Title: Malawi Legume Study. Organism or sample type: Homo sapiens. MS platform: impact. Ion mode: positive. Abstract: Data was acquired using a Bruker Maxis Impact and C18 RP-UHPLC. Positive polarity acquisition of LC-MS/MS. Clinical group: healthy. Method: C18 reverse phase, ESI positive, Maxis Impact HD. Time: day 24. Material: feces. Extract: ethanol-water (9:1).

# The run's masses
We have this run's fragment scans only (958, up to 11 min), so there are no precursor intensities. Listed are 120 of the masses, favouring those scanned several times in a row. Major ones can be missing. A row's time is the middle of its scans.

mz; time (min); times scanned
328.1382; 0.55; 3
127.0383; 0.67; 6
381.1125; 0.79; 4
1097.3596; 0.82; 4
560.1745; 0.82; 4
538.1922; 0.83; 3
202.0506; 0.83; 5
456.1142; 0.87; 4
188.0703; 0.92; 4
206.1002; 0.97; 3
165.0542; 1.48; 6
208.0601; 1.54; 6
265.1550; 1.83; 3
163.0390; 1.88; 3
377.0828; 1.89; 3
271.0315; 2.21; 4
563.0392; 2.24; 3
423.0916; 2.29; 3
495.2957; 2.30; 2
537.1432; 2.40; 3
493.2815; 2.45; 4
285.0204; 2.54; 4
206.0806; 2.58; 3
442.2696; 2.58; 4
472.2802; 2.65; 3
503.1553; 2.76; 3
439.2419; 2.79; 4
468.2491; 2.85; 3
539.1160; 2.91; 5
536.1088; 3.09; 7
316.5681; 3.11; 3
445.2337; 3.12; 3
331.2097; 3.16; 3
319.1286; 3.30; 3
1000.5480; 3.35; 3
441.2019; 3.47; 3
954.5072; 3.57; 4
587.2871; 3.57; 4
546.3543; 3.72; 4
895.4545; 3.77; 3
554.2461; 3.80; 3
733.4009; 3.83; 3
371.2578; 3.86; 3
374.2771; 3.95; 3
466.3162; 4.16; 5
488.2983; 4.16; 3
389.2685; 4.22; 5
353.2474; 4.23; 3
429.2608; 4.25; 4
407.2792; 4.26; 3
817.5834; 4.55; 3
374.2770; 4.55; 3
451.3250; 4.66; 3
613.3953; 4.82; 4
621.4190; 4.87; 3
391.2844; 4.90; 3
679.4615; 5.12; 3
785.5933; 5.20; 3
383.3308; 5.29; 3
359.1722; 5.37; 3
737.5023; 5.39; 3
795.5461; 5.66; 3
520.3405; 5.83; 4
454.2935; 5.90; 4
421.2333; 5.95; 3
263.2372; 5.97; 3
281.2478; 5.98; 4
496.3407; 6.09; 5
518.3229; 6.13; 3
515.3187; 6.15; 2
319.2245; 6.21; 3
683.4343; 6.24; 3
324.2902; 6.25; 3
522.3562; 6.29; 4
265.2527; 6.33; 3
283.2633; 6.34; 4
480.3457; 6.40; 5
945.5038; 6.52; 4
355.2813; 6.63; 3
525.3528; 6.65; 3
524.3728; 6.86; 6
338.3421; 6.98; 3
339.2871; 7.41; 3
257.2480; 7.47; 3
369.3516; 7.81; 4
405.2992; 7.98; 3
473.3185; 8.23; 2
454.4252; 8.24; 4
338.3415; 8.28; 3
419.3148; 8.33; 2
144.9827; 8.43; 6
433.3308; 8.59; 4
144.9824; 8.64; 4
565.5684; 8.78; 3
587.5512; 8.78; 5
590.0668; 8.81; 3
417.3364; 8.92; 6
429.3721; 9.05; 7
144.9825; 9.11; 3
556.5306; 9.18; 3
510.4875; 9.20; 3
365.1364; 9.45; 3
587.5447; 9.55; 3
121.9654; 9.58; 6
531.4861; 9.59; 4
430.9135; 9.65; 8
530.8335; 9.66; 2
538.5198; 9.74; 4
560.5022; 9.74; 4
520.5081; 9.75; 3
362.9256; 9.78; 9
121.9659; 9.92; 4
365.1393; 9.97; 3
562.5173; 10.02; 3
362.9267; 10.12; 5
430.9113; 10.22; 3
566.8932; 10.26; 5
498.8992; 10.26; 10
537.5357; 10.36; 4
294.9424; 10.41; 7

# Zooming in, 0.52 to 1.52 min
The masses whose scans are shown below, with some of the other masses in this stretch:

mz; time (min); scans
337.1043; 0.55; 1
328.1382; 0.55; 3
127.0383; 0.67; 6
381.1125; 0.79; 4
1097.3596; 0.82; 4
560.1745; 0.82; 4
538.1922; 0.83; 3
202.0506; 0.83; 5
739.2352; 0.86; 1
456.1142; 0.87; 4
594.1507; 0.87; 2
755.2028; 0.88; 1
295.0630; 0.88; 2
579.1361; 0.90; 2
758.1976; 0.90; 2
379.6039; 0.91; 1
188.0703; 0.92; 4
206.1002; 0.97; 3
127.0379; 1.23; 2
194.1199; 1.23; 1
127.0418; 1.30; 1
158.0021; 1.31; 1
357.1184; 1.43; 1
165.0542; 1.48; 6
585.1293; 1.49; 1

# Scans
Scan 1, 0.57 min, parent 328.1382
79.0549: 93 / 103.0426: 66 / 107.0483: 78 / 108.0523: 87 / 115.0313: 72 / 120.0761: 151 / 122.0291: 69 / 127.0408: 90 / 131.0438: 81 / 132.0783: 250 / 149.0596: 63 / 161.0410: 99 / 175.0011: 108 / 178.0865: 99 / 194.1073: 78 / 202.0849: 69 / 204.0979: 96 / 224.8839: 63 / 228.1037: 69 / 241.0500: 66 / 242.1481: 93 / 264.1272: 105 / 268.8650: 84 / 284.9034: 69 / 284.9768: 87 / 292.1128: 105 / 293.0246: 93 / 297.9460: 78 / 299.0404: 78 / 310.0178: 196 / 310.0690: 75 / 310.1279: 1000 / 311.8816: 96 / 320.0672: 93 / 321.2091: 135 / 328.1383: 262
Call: Ion formula probably C15H22NO7+. Confidence 0.55.
Peak formulas, by exact mass: 79.0549 C6H7+ | 107.0483 C7H7O+ | 149.0596 C9H9O2+ | 178.0865 C10H12NO2+ | 202.0849 C12H12NO2+ | 228.1037 C14H14NO2+ | 310.1279 C15H20NO6+ (loss of H2O) | 328.1383 precursor

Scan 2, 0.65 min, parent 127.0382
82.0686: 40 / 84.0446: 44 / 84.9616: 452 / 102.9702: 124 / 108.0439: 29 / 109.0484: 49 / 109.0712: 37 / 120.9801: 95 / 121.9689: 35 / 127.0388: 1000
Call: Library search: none. No formula scored well.

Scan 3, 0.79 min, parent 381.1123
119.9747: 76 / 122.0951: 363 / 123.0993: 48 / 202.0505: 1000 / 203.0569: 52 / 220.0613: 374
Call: The ion is C12H26N2NaO6S2+. Confidence 0.96. Likely class: Organic sulfuric acids and derivatives.
Peak formulas, by exact mass: 119.9747 C2H2NO3S+ | 122.0951 C6H13NNa+ | 220.0613 C6H15NNaO4S+

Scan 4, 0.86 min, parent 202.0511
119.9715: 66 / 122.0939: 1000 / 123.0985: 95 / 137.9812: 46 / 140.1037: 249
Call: [M+Na]+ of C6H13NO3S; best candidate, uncertain: Cyclamate, O=S(=O)(O)NC1CCCCC1. Confidence 0.59. Likely class: Organic sulfuric acids and derivatives. A better scan would help confirm this.
Chance of each structure for C6H13NO3S [M+Na]+: Cyclamate, O=S(=O)(O)NC1CCCCC1 0.59 | other 0.41
Peak formulas, by exact mass: 122.0939 C6H13NNa+ (loss of SO3)

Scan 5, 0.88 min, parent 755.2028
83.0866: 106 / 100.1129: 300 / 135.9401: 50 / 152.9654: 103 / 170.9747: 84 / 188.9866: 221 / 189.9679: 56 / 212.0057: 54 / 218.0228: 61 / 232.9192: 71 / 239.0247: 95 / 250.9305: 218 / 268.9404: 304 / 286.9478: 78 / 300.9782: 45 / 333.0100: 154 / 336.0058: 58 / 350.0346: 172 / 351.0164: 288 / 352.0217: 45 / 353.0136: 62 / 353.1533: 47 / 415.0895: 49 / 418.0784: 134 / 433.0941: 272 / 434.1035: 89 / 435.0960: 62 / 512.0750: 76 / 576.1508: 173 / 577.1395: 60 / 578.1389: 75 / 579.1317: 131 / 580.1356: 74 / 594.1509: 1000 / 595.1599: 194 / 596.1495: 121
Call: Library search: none. No formula scored well. Low-mass fragments fit 100.1129 C6H14N+, 83.0866 C6H11+.

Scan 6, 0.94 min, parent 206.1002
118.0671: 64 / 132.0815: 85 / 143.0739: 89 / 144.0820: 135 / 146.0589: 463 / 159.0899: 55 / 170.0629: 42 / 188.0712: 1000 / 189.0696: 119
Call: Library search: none. No formula scored well. Low-mass fragments fit 144.0820 C10H10N+, 132.0815 C9H10N+.

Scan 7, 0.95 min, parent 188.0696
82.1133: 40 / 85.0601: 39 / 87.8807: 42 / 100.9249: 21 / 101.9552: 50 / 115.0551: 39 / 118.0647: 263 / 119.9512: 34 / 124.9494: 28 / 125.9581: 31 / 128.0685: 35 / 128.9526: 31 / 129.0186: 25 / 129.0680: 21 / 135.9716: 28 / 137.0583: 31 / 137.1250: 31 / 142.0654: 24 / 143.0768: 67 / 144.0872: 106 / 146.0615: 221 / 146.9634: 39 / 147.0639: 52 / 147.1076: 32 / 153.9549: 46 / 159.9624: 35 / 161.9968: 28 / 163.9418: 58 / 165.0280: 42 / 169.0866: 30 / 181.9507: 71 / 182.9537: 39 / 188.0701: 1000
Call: Ion formula probably C11H10NO2+.

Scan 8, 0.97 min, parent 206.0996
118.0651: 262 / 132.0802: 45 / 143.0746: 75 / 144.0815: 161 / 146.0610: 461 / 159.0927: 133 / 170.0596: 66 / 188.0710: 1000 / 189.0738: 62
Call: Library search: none. No formula scored well. Low-mass fragments fit 144.0815 C10H10N+, 118.0651 C8H8N+.

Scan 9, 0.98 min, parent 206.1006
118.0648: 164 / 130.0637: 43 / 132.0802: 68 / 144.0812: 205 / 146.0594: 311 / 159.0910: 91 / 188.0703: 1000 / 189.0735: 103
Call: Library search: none. No formula scored well. Low-mass fragments fit 144.0812 C10H10N+, 118.0648 C8H8N+.

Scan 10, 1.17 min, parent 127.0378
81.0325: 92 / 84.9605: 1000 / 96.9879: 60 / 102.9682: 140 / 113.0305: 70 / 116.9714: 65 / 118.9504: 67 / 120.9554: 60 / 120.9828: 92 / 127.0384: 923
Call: Likely inorganic or metal-containing ion. Confidence 0.80.

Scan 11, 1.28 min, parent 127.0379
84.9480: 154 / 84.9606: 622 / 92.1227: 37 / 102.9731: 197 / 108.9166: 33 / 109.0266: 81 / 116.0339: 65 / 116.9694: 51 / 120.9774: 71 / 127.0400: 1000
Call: Ion formula probably C6H7O3+. A better scan would help confirm this.

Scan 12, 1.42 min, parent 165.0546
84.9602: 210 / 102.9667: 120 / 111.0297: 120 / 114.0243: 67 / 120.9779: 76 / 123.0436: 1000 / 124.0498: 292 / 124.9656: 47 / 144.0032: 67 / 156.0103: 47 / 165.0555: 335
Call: Ion formula probably C9H9O3+. A better scan would help confirm this. Confidence 0.77.
Peak formulas, by exact mass: 123.0436 C7H7O2+ (loss of C2H2O) | 165.0555 precursor

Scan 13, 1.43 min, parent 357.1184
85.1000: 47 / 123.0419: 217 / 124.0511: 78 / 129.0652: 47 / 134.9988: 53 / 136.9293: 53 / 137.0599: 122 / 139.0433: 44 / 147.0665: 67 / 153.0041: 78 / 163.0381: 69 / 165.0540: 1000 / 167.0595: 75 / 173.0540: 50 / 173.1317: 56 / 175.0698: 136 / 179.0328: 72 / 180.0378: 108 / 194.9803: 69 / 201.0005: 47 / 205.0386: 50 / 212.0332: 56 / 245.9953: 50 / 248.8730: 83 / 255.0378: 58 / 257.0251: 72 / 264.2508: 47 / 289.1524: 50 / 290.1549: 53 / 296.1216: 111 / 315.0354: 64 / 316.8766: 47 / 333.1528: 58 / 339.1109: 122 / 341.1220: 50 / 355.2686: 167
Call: C16H21O9+; most likely C16H20O9 as [M+H]+. No structure assigned. Confidence 0.73.
Chance of each structure for C16H20O9 [M+H]+: O=C(CCc1ccc(O)c(O)c1)OC1CC(O)(C(=O)O)CC(O)C1O 0.19 | other 0.81
Peak formulas, by exact mass: 85.1000 C6H13+ | 137.0599 C8H9O2+ | 147.0665 C6H11O4+ | 163.0381 C9H7O3+ | 165.0540 C9H9O3+ | 173.1317 C13H17+ | 179.0328 C9H7O4+

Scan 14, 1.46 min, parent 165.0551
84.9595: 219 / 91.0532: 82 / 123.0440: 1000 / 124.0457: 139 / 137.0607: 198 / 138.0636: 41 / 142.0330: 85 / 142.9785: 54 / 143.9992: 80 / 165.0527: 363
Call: Ion formula probably C9H9O3+. A better scan would help confirm this. Confidence 0.65.
Peak formulas, by exact mass: 91.0532 C7H7+ (loss of C2H2O3) | 123.0440 C7H7O2+ (loss of C2H2O) | 137.0607 C8H9O2+ (loss of CO)

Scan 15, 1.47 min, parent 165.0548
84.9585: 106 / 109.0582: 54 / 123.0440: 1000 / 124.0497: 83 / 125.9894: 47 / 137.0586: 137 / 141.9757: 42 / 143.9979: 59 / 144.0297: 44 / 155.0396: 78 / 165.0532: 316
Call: Ion formula probably C9H9O3+. A better scan would help confirm this. Confidence 0.86.
Peak formulas, by exact mass: 123.0440 C7H7O2+ (loss of C2H2O) | 137.0586 C8H9O2+ (loss of CO) | 165.0532 precursor

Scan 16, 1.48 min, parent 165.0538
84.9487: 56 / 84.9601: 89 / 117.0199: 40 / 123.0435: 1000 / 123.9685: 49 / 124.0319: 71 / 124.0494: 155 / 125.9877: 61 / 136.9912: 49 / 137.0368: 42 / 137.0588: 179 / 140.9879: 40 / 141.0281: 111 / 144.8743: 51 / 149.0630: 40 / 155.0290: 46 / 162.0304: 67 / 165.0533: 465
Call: Ion formula probably C9H9O3+. A better scan would help confirm this. Confidence 0.68.
Peak formulas, by exact mass: 123.0435 C7H7O2+ (loss of C2H2O) | 137.0588 C8H9O2+ (loss of CO) | 165.0533 precursor

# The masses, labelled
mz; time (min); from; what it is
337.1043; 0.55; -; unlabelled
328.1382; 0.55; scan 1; tentatively C15H22NO7+
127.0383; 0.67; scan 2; unlabelled
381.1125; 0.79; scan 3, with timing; probably [2M+Na]+ of the molecule that gives 202.0506 (tentatively Cyclamate)
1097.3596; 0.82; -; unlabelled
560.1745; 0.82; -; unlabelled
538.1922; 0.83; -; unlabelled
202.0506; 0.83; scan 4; tentatively Cyclamate, C6H13NO3S [M+Na]+
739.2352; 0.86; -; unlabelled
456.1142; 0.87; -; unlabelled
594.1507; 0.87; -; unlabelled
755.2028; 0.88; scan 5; unlabelled
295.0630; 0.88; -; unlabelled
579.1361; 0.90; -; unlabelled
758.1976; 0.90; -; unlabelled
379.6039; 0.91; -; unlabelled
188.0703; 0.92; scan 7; tentatively C11H10NO2+
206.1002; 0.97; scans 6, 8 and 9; unlabelled
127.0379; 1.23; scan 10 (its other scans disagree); probably an inorganic or metal-containing ion
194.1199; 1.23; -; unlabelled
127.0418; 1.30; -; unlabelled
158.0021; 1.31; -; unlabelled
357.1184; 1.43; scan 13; probably C16H20O9 [M+H]+
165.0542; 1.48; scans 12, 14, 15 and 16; tentatively C9H9O3+
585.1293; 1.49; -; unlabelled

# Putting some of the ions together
- At 0.83 min, 2 masses probably come from one molecule, tentatively Cyclamate (C6H13NO3S): 202.0506 [M+Na]+ and 381.1125 [2M+Na]+.